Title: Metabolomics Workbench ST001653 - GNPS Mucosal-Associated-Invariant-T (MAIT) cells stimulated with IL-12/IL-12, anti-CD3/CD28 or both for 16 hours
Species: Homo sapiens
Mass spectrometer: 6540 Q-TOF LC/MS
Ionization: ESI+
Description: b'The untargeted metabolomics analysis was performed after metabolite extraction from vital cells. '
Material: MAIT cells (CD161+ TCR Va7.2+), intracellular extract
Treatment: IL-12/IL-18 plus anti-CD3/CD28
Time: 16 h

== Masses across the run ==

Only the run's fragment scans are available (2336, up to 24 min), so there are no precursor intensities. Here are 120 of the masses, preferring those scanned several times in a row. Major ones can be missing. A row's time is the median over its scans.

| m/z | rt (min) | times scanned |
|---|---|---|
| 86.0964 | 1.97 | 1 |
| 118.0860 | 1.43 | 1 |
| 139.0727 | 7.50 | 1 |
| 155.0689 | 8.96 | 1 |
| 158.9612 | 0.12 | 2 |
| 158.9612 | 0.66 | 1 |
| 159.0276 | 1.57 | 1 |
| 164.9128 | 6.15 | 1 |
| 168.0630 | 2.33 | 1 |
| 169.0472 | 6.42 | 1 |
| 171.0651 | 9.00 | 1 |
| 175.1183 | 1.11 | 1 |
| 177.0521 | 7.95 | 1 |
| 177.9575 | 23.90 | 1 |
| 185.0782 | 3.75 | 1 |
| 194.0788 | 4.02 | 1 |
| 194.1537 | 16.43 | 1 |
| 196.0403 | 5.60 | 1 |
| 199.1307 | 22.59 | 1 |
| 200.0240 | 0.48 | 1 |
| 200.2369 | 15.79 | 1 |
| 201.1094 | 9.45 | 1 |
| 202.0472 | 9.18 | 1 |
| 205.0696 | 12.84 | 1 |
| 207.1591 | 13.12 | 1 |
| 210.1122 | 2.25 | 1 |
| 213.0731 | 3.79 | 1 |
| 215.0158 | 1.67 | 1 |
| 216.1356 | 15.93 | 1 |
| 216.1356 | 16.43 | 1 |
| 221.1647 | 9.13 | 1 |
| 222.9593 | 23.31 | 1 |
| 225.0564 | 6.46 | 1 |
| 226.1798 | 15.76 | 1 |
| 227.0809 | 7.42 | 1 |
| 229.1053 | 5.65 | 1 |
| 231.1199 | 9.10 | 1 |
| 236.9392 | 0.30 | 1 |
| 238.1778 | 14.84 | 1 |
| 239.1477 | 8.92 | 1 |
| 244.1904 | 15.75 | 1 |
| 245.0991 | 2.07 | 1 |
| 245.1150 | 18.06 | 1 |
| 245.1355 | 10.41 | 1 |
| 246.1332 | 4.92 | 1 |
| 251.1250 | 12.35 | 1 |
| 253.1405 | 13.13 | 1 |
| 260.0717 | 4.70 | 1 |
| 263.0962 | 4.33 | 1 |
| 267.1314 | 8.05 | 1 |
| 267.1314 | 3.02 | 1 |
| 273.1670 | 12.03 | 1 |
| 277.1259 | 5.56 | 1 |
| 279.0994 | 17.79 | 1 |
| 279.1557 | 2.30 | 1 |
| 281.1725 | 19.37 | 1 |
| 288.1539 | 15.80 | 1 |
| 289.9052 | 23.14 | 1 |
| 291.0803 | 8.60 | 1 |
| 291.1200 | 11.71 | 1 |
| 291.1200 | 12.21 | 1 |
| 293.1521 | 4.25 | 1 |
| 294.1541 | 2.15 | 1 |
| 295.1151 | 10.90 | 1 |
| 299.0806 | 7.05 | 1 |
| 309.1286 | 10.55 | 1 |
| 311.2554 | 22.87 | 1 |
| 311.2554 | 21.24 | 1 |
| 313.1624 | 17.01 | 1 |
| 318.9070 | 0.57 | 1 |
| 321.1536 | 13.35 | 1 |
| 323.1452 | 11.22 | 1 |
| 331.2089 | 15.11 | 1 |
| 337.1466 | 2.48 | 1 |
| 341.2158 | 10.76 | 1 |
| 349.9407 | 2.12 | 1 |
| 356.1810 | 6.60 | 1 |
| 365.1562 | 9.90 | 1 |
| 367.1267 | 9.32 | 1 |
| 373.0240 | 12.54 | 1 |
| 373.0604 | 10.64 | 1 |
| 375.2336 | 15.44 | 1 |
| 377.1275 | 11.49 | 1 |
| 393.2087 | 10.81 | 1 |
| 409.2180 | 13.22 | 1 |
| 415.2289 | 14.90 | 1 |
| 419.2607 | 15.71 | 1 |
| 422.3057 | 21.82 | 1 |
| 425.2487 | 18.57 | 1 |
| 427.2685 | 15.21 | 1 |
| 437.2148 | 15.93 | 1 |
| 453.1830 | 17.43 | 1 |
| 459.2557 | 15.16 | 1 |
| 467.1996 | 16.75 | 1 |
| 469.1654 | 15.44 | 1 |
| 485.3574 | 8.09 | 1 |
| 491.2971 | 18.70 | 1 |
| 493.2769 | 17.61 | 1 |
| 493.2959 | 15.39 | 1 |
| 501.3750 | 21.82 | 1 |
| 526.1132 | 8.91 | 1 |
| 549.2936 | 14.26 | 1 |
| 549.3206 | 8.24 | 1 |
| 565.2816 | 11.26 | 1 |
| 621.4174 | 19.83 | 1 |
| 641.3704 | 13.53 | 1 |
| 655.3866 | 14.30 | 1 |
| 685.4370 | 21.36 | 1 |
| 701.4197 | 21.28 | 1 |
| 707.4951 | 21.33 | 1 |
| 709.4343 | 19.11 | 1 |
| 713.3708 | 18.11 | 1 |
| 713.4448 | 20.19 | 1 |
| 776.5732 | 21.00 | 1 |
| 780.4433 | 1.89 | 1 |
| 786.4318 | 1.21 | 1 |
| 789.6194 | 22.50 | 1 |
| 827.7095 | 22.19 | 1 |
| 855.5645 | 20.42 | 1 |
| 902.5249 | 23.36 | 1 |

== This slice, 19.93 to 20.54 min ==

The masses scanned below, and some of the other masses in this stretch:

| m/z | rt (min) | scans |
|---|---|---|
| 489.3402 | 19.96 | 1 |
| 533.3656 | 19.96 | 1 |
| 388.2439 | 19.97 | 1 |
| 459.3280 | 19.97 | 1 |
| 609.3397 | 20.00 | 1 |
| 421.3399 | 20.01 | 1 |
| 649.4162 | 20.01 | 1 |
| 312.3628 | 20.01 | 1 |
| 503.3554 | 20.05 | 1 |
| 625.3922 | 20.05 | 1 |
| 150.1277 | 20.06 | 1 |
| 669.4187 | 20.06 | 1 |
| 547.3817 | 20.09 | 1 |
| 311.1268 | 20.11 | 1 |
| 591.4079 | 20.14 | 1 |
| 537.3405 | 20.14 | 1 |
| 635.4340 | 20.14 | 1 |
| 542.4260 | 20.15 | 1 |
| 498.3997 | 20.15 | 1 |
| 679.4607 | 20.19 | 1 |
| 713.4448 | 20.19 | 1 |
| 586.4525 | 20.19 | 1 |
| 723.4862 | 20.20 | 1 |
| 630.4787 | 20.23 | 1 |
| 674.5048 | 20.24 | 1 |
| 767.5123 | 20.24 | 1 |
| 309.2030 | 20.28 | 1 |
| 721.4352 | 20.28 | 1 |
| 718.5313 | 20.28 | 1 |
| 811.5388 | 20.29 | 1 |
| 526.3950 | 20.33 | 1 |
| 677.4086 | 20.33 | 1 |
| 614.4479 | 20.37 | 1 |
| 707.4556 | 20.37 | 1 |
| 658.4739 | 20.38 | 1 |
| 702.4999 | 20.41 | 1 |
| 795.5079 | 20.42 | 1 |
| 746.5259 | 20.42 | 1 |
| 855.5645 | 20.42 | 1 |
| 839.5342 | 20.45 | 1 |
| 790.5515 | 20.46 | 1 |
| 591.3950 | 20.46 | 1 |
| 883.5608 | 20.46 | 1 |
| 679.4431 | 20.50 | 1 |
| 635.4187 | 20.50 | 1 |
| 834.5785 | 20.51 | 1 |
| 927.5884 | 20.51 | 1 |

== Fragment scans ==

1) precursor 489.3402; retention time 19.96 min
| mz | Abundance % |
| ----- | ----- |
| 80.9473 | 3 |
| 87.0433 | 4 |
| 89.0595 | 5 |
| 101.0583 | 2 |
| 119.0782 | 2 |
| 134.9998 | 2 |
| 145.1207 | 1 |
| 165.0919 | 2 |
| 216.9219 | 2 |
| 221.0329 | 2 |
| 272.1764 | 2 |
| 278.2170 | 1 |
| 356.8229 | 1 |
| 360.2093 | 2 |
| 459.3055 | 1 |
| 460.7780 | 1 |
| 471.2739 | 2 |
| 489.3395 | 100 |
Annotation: Low-mass fragments fit 165.0919 C10H13O2+, 89.0595 C4H9O2+, 87.0433 C4H7O2+. Often a marker: 89.0595 (polyethylene glycol unit); isomers are possible.

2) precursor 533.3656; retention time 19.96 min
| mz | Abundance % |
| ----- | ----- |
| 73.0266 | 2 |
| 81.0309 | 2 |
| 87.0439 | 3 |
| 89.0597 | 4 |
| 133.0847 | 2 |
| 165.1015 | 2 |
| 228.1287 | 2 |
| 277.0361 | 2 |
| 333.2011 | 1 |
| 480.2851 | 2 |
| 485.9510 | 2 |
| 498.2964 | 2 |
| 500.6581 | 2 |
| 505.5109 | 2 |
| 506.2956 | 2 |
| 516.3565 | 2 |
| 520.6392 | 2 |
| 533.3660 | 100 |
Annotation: Low-mass fragments fit 89.0597 C4H9O2+, 87.0439 C4H7O2+. Often a marker: 89.0597 (polyethylene glycol unit); isomers are possible.

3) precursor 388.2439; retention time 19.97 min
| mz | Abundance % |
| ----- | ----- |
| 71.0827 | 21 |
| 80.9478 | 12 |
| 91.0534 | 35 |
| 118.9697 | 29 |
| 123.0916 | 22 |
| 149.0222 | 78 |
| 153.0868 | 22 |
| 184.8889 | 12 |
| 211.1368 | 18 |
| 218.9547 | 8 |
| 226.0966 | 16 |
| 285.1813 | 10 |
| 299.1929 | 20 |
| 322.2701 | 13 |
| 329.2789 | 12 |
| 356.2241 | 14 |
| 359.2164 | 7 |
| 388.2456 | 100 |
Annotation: Low-mass fragments fit 123.0916 C7H11N2+, 91.0534 C7H7+. Often a marker: 91.0534 (benzyl or tropylium); isomers are possible.

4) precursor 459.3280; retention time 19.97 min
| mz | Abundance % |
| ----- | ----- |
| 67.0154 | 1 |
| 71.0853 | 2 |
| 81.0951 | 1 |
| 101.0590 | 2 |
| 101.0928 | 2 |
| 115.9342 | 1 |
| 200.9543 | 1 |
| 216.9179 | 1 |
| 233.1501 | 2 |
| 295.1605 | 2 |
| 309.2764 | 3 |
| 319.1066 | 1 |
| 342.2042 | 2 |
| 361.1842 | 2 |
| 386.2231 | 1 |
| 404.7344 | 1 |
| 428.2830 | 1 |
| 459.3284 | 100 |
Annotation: Ion formula probably C23H48NaO7+. Another ion of the same compound would help confirm this.

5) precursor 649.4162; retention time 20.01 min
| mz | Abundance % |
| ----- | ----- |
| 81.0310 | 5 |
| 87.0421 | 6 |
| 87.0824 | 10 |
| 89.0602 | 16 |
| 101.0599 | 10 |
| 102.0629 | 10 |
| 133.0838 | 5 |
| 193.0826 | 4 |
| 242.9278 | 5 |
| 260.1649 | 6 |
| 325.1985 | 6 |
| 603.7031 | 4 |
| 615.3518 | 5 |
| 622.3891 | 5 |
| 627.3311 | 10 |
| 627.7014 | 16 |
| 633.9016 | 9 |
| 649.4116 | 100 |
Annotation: Low-mass fragments fit 101.0599 C5H9O2+, 89.0602 C4H9O2+. Often a marker: 89.0602 (polyethylene glycol unit); isomers are possible.

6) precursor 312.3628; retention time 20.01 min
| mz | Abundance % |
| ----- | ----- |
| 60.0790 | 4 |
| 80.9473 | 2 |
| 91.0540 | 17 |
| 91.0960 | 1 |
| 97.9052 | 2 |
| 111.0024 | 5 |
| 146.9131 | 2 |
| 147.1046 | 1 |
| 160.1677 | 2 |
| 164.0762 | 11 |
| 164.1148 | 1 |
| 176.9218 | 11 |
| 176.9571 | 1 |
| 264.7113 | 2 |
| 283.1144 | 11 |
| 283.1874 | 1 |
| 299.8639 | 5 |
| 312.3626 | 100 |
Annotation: Ion formula probably C21H46N+. A better scan would help confirm this.

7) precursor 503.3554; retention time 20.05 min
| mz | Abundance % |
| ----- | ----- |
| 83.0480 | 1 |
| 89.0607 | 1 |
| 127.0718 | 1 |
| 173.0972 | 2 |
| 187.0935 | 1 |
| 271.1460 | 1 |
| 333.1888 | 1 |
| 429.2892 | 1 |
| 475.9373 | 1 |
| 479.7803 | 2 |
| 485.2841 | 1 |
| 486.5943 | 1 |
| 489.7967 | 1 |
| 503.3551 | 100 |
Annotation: Composition C25H52NaO8+; not identified further. Another ion of the same compound would help confirm this.

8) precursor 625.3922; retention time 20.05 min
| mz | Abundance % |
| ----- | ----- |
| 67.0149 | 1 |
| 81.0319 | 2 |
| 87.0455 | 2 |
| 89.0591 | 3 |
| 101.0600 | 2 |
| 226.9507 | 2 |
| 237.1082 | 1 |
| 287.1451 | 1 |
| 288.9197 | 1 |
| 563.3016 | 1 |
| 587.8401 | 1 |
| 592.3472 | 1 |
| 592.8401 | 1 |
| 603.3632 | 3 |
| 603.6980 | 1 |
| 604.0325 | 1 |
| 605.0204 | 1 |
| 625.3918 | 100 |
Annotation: Low-mass fragments fit 101.0600 C5H9O2+, 89.0591 C4H9O2+. Often a marker: 89.0591 (polyethylene glycol unit); isomers are possible.

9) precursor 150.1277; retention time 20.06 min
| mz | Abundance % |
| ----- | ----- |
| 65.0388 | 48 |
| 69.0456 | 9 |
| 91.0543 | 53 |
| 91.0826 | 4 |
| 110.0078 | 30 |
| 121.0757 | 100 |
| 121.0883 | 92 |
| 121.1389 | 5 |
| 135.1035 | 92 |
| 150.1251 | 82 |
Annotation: Neutral losses: C3H9N to 91.0543. Low-mass fragments fit 91.0543 C7H7+, 65.0388 C5H5+. Often a marker: 91.0543 (benzyl or tropylium); isomers are possible.

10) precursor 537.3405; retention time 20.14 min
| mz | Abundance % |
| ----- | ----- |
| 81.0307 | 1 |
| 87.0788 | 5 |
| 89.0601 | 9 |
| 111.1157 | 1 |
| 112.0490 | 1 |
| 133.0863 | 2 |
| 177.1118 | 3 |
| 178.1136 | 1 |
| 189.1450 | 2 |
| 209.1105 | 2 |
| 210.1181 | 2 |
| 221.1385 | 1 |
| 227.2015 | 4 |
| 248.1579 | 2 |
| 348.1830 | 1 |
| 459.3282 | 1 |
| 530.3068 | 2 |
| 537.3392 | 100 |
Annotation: Ion formula probably C30H49O8+. A better scan would help confirm this.

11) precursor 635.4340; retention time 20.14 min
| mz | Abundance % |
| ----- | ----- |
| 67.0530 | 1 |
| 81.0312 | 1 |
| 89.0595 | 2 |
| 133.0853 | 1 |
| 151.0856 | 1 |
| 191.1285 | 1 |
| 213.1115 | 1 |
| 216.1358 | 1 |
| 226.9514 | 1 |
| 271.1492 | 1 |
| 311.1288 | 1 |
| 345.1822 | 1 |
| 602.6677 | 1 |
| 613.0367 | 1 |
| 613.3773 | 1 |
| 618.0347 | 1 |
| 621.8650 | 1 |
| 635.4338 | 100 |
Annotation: Ion formula probably C31H64NaO11+. Another ion of the same compound would help confirm this.

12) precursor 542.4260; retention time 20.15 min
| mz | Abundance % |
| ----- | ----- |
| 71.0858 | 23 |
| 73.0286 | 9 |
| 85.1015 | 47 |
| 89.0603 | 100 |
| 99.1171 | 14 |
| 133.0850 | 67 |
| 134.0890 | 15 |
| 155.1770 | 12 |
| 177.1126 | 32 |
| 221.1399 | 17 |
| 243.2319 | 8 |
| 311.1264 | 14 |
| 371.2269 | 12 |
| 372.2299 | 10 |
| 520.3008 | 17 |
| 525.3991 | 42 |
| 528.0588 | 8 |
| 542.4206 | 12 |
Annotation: Likely formula C27H56O9 ([M+NH4]+, ion C27H60NO9+). Class: Organooxygen compounds.
Ranked candidates for C27H56O9 [M+NH4]+:
- CCCCCCCCCCCOCCOCCOCCOCCOCCOCCOCCOCCO 44%
- CCCCCCCCCCCCOCOCCOCCOCCOCCOCCOCCOCCO 12%
- CCCCCCOCCOCCOCCOCCOCCOCCOCCOCCOCCCCC 3%
- other 41%
Peaks:
- m/z 542.4206 C27H60NO9+ (precursor)
- m/z 525.3991 C27H57O9+ (NH3 lost)
- m/z 371.2269 C16H35O9+
- m/z 243.2319 C15H31O2+
- m/z 221.1399 C13H19NO2+•
- m/z 177.1126 C8H17O4+
- m/z 133.0850 C6H13O3+
- m/z 99.1171 C7H15+
- m/z 89.0603 C4H9O2+
- m/z 85.1015 C6H13+
- m/z 73.0286 C3H5O2+
- m/z 71.0858 C5H11+

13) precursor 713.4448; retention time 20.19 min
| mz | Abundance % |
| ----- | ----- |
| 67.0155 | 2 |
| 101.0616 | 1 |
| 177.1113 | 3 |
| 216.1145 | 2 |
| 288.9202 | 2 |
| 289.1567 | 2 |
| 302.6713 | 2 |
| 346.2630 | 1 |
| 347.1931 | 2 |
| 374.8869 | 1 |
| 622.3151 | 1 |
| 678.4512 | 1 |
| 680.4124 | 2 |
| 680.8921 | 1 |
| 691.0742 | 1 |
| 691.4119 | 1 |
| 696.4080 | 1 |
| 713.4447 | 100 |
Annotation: Not annotated.

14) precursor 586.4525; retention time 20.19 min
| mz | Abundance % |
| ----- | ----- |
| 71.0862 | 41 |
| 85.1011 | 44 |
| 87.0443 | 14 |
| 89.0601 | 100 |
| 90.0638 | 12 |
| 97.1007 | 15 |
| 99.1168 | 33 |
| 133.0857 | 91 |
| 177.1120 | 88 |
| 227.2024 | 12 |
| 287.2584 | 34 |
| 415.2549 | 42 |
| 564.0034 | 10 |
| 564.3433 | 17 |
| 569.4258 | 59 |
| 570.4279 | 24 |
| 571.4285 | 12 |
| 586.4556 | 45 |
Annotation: Composition C29H64NO10+; not identified further. Class: Organooxygen compounds.
Peaks:
- m/z 586.4556 C29H64NO10+ (precursor)
- m/z 569.4258 C29H61O10+ (NH3 lost)
- m/z 415.2549 C18H39O10+
- m/z 287.2584 C17H35O3+
- m/z 177.1120 C8H17O4+
- m/z 133.0857 C6H13O3+
- m/z 99.1168 C7H15+
- m/z 97.1007 C7H13+
- m/z 89.0601 C4H9O2+
- m/z 87.0443 C4H7O2+
- m/z 85.1011 C6H13+
- m/z 71.0862 C5H11+

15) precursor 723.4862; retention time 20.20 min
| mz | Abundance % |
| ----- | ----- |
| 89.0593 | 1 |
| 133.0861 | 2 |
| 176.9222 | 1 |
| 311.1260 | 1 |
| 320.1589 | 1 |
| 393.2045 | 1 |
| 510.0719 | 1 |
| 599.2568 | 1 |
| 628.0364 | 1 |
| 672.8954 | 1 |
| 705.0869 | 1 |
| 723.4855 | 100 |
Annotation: Ion formula probably C35H72NaO13+. Another ion of the same compound would help confirm this.
Peaks:
- m/z 723.4855 C35H72NaO13+ (precursor)
- m/z 133.0861 C6H13O3+
- m/z 89.0593 C4H9O2+

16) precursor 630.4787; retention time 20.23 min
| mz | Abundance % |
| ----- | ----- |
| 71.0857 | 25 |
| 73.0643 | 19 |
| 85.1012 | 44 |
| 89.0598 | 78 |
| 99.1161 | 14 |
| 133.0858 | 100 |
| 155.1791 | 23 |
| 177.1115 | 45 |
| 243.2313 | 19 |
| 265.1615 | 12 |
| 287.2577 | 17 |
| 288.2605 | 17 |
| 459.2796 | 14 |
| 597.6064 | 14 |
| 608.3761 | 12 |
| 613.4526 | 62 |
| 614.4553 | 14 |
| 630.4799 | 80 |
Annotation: Likely formula C31H64O11 ([M+NH4]+, ion C31H68NO11+). Class: Organooxygen compounds.
Ranked candidates for C31H64O11 [M+NH4]+:
- CCCCCCCCCCCOCCOCCOCCOCCOCCOCCOCCOCCOCCOCCO 48%
- other 52%
Peaks:
- m/z 630.4799 C31H68NO11+ (precursor)
- m/z 613.4526 C31H65O11+ (NH3 lost)
- m/z 459.2796 C20H43O11+
- m/z 287.2577 C17H35O3+
- m/z 243.2313 C15H31O2+
- m/z 177.1115 C8H17O4+
- m/z 155.1791 C11H23+
- m/z 133.0858 C6H13O3+
- m/z 99.1161 C7H15+
- m/z 89.0598 C4H9O2+
- m/z 85.1012 C6H13+
- m/z 73.0643 C4H9O+
- m/z 71.0857 C5H11+

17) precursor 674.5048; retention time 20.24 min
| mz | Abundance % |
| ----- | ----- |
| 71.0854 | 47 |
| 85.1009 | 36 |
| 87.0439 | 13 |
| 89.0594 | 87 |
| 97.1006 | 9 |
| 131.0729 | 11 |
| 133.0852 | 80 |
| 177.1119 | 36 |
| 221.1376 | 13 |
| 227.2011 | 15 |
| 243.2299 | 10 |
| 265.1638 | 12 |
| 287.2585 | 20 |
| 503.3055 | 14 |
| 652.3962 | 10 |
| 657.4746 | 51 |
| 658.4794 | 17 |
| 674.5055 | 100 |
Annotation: Likely formula C33H68O12 ([M+NH4]+, ion C33H72NO12+).
Ranked candidates for C33H68O12 [M+NH4]+:
- CCCCCCCCCCCOCCOCCOCCOCCOCCOCCOCCOCCOCCOCCOCCO 39%
- other 61%
Peaks:
- m/z 674.5055 C33H72NO12+ (precursor)
- m/z 657.4746 C33H69O12+ (NH3 lost)
- m/z 503.3055 C22H47O12+
- m/z 287.2585 C17H35O3+
- m/z 265.1638 C12H25O6+
- m/z 227.2011 C14H27O2+
- m/z 221.1376 C10H21O5+
- m/z 177.1119 C8H17O4+
- m/z 133.0852 C6H13O3+
- m/z 97.1006 C7H13+
- m/z 89.0594 C4H9O2+
- m/z 87.0439 C4H7O2+
- m/z 85.1009 C6H13+
- m/z 71.0854 C5H11+

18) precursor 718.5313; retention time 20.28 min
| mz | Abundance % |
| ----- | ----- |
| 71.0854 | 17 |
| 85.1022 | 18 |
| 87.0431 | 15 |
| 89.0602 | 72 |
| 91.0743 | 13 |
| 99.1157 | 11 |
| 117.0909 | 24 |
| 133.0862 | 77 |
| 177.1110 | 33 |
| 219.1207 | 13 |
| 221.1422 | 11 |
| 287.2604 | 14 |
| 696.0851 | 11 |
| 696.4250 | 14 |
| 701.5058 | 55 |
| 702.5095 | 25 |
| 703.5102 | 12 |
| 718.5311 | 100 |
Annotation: Tentatively CCCCCCCCCCCOCCOCCOCCOCCOCCOCCOCCOCCOCCOCCOCCOCCO or a related isomer (C35H72O13, [M+NH4]+). A better scan would help confirm this.
Peaks:
- m/z 718.5311 C35H76NO13+ (precursor)
- m/z 701.5058 C35H73O13+ (NH3 lost)
- m/z 287.2604 C20H33N+•
- m/z 133.0862 C6H13O3+
- m/z 117.0909 C6H13O2+
- m/z 91.0743 C4H11O2+
- m/z 89.0602 C4H9O2+
- m/z 87.0431 C4H7O2+
- m/z 71.0854 C5H11+

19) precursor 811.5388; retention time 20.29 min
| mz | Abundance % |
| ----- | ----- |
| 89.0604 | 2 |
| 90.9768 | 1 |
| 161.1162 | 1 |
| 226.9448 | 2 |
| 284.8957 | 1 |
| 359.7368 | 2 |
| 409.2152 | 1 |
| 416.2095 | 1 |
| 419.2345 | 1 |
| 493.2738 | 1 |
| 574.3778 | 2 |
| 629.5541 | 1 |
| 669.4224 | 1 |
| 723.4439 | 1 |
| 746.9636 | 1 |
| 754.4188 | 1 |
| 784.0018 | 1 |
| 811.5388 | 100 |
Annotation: Ion formula probably C39H80NaO15+. Another ion of the same compound would help confirm this.

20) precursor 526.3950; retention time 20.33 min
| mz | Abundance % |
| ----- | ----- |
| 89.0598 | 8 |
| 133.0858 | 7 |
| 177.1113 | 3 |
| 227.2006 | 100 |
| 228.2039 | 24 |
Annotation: Tentatively CCCCCCCCCCCC(=O)OCCOCCOCCOCCOCCOCCOCCO or a related isomer (C26H52O9, [M+NH4]+).
Peaks:
- m/z 227.2006 C14H27O2+
- m/z 133.0858 C6H13O3+
- m/z 89.0598 C4H9O2+

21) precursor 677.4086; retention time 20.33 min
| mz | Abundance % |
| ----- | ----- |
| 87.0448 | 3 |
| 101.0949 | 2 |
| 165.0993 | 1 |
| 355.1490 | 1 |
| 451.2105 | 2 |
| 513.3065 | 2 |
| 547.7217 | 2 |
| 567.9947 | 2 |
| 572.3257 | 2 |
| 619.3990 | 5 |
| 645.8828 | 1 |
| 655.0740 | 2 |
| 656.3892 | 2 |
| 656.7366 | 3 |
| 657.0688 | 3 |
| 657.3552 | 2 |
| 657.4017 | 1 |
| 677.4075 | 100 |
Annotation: Neutral losses: HF to 657.4017. Low-mass fragments fit 87.0448 C4H7O2+.

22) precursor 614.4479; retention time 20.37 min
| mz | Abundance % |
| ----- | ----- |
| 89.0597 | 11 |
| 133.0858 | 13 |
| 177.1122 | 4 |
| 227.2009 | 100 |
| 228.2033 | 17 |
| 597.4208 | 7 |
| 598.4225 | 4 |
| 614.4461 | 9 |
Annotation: Likely CCCCCCCCCCCC(=O)OCCOCCOCCOCCOCCOCCOCCOCCOCCO or a close isomer (C30H60O11, [M+NH4]+). Class: Fatty Acyls.
Peaks:
- m/z 614.4461 C30H64NO11+ (precursor)
- m/z 597.4208 C30H61O11+ (NH3 lost)
- m/z 227.2009 C14H27O2+
- m/z 133.0858 C6H13O3+
- m/z 89.0597 C4H9O2+

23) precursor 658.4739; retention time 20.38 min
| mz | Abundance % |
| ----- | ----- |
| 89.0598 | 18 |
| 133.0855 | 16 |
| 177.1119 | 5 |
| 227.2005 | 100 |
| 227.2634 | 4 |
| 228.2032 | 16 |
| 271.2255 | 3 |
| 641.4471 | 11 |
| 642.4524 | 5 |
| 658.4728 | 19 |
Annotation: Tentatively CCCCCCCCCCCC(=O)OCCOCCOCCOCCOCCOCCOCCOCCOCCOCCO or a related isomer (C32H64O12, [M+NH4]+).
Peaks:
- m/z 658.4728 C32H68NO12+ (precursor)
- m/z 641.4471 C32H65O12+ (NH3 lost)
- m/z 227.2005 C14H27O2+
- m/z 177.1119 C8H17O4+
- m/z 133.0855 C6H13O3+
- m/z 89.0598 C4H9O2+

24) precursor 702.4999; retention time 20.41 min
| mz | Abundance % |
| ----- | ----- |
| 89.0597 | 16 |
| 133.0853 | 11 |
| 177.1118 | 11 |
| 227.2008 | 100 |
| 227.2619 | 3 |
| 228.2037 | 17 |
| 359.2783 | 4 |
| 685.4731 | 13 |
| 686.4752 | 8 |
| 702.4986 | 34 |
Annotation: Likely CCCCCCCCCCCC(=O)OCCOCCOCCOCCOCCOCCOCCOCCOCCOCCOCCO or a close isomer (C34H68O13, [M+NH4]+).
Peaks:
- m/z 702.4986 C34H72NO13+ (precursor)
- m/z 685.4731 C34H69O13+ (NH3 lost)
- m/z 227.2008 C14H27O2+
- m/z 177.1118 C8H17O4+
- m/z 133.0853 C6H13O3+
- m/z 89.0597 C4H9O2+

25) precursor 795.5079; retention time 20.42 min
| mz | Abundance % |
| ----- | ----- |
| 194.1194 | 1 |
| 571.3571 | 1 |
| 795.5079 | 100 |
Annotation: Composition C38H76NaO15+; not identified further. Another ion of the same compound would help confirm this.

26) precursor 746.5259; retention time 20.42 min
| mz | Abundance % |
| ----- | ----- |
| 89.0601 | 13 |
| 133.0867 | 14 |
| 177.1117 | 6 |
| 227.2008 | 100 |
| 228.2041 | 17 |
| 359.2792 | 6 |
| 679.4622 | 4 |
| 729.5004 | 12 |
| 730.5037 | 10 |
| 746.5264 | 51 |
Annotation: Likely CCCCCCCCCCCC(=O)OCCOCCOCCOCCOCCOCCOCCOCCOCCOCCOCCOCCO or a close isomer (C36H72O14, [M+NH4]+). Class: Fatty Acyls.
Peaks:
- m/z 746.5264 C36H76NO14+ (precursor)
- m/z 729.5004 C36H73O14+ (NH3 lost)
- m/z 359.2792 C20H39O5+
- m/z 227.2008 C14H27O2+
- m/z 177.1117 C8H17O4+
- m/z 133.0867 C6H13O3+
- m/z 89.0601 C4H9O2+

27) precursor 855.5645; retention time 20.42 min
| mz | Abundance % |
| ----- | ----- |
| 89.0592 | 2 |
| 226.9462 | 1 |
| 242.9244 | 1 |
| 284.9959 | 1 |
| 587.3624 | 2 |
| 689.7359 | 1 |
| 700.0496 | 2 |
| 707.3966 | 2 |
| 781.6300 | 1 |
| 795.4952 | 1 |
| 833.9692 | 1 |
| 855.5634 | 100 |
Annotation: Ion formula probably C41H84NaO16+. Another ion of the same compound would help confirm this.

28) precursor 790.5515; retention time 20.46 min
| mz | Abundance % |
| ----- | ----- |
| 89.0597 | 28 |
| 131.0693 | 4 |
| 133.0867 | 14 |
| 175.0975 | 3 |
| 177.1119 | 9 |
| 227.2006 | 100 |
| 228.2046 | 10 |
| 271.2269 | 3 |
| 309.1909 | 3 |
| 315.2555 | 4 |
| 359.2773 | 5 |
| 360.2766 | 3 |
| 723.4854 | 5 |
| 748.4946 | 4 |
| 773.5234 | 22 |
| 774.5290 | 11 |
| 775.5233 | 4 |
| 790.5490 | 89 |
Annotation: Likely CCCCCCCCCCCC(=O)OCCOCCOCCOCCOCCOCCOCCOCCOCCOCCOCCOCCOCCO or a close isomer (C38H76O15, [M+NH4]+).
Peaks:
- m/z 790.5490 C38H80NO15+ (precursor)
- m/z 773.5234 C38H77O15+ (NH3 lost)
- m/z 723.4854 C37H71O13+
- m/z 359.2773 C20H39O5+
- m/z 227.2006 C14H27O2+
- m/z 177.1119 C8H17O4+
- m/z 133.0867 C6H13O3+
- m/z 89.0597 C4H9O2+

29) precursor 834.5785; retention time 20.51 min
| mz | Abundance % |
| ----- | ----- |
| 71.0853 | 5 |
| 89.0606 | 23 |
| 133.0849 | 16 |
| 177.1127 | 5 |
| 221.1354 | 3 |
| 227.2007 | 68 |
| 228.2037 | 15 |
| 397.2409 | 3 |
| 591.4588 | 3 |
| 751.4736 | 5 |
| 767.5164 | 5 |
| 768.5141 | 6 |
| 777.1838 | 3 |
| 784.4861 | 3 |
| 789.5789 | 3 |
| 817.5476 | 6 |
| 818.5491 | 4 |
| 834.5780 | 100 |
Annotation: Likely CCCCCCCCCCCC(=O)OCCOCCOCCOCCOCCOCCOCCOCCOCCOCCOCCOCCOCCOCCO or a close isomer (C40H80O16, [M+NH4]+). Class: Fatty Acyls.
Peaks:
- m/z 834.5780 C40H84NO16+ (precursor)
- m/z 818.5491 C39H80NO16+ (CH4 lost)
- m/z 817.5476 C40H81O16+ (NH3 lost)
- m/z 768.5141 C38H74NO14+
- m/z 767.5164 C39H75O14+
- m/z 397.2409 C18H37O9+
- m/z 227.2007 C14H27O2+
- m/z 177.1127 C8H17O4+
- m/z 133.0849 C6H13O3+
- m/z 89.0606 C4H9O2+
- m/z 71.0853 C5H11+

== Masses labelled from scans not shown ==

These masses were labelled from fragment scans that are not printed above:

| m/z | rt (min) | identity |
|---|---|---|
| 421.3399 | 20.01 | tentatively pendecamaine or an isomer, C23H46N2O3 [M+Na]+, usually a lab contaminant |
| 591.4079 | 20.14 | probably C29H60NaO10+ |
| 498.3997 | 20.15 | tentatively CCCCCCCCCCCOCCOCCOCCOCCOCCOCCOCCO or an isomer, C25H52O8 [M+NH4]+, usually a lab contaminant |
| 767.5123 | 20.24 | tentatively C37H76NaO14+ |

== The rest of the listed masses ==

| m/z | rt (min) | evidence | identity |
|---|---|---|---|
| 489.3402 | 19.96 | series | likely a PEG-type polymer or detergent, in a series 44.026 Da apart in neutral mass |
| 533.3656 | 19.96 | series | likely a PEG-type polymer or detergent, in a series 44.026 Da apart in neutral mass |
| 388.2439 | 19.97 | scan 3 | unlabelled |
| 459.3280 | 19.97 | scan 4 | tentatively C23H48NaO7+ |
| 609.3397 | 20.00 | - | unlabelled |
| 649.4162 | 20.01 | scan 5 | unlabelled |
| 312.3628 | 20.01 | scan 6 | tentatively C21H46N+ |
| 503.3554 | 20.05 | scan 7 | probably C25H52NaO8+ |
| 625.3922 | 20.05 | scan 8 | unlabelled |
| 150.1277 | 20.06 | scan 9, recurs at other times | unlabelled (perhaps background, or a peak's tail) |
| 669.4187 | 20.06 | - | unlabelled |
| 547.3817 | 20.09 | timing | probably [M+Na]+ of the molecule that gives 542.4260 (C27H56O9), in a PEG-type series, so probably a contaminant |
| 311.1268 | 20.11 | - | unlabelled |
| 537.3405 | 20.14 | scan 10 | tentatively C30H49O8+ |
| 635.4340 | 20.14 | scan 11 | tentatively C31H64NaO11+ |
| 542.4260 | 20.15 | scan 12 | probably C27H56O9 [M+NH4]+, in a PEG-type series, so probably a contaminant |
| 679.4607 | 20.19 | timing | probably [M+Na]+ of the molecule that gives 674.5048 (C33H68O12), in a PEG-type series, so probably a contaminant |
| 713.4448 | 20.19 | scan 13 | unlabelled |
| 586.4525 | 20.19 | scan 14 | C29H64NO10+, in a PEG-type series, so probably a contaminant |
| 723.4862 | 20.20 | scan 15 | tentatively C35H72NaO13+ |
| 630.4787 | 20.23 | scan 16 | probably C31H64O11 [M+NH4]+, in a PEG-type series, so probably a contaminant |
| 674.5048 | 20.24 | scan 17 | probably C33H68O12 [M+NH4]+, in a PEG-type series, so probably a contaminant |
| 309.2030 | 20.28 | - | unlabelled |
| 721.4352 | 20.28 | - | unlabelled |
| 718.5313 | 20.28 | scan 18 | tentatively CCCCCCCCCCCOCCOCCOCCOCCOCCOCCOCCOCCOCCOCCOCCOCCO or an isomer, C35H72O13 [M+NH4]+, usually a lab contaminant |
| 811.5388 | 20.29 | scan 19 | tentatively C39H80NaO15+ |
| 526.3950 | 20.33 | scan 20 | tentatively CCCCCCCCCCCC(=O)OCCOCCOCCOCCOCCOCCOCCO or an isomer, C26H52O9 [M+NH4]+, usually a lab contaminant |
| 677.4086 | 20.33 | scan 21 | unlabelled |
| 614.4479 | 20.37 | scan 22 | likely CCCCCCCCCCCC(=O)OCCOCCOCCOCCOCCOCCOCCOCCOCCO or an isomer, C30H60O11 [M+NH4]+, usually a lab contaminant |
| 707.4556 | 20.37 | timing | probably [M+Na]+ of the molecule that gives 702.4999 (C34H68O13), usually a lab contaminant |
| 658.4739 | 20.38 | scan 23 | tentatively CCCCCCCCCCCC(=O)OCCOCCOCCOCCOCCOCCOCCOCCOCCOCCO or an isomer, C32H64O12 [M+NH4]+, usually a lab contaminant |
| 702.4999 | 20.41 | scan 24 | likely CCCCCCCCCCCC(=O)OCCOCCOCCOCCOCCOCCOCCOCCOCCOCCOCCO or an isomer, C34H68O13 [M+NH4]+, usually a lab contaminant |
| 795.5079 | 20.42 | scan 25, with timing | probably [M+Na]+ of the molecule that gives 790.5515 (C38H76O15), usually a lab contaminant |
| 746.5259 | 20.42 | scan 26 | likely CCCCCCCCCCCC(=O)OCCOCCOCCOCCOCCOCCOCCOCCOCCOCCOCCOCCO or an isomer, C36H72O14 [M+NH4]+, usually a lab contaminant |
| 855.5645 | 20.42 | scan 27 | tentatively C41H84NaO16+ |
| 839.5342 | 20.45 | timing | probably [M+Na]+ of the molecule that gives 834.5785 (C40H80O16), usually a lab contaminant |
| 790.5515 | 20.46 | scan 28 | likely CCCCCCCCCCCC(=O)OCCOCCOCCOCCOCCOCCOCCOCCOCCOCCOCCOCCOCCO or an isomer, C38H76O15 [M+NH4]+, usually a lab contaminant |
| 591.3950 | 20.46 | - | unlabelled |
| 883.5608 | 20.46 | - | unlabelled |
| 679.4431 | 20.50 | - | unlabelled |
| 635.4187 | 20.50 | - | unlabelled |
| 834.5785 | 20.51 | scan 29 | likely CCCCCCCCCCCC(=O)OCCOCCOCCOCCOCCOCCOCCOCCOCCOCCOCCOCCOCCOCCO or an isomer, C40H80O16 [M+NH4]+, usually a lab contaminant |
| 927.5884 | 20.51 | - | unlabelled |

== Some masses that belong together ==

- At 20.15 min, 2 masses probably come from one molecule, C27H56O9, in a PEG-type series, so probably a contaminant: 542.4260 [M+NH4]+ and 547.3817 [M+Na]+.
- At 20.24 min, 2 masses probably come from one molecule, C33H68O12, in a PEG-type series, so probably a contaminant: 674.5048 [M+NH4]+ and 679.4607 [M+Na]+.
- At 20.41 min, 2 masses probably come from one molecule, likely CCCCCCCCCCCC(=O)OCCOCCOCCOCCOCCOCCOCCOCCOCCOCCOCCO or an isomer (C34H68O13), usually a lab contaminant: 702.4999 [M+NH4]+ and 707.4556 [M+Na]+.
- At 20.46 min, 2 masses probably come from one molecule, likely CCCCCCCCCCCC(=O)OCCOCCOCCOCCOCCOCCOCCOCCOCCOCCOCCOCCOCCO or an isomer (C38H76O15), usually a lab contaminant: 790.5515 [M+NH4]+ and 795.5079 [M+Na]+.
- At 20.51 min, 2 masses probably come from one molecule, likely CCCCCCCCCCCC(=O)OCCOCCOCCOCCOCCOCCOCCOCCOCCOCCOCCOCCOCCOCCO or an isomer (C40H80O16), usually a lab contaminant: 834.5785 [M+NH4]+ and 839.5342 [M+Na]+.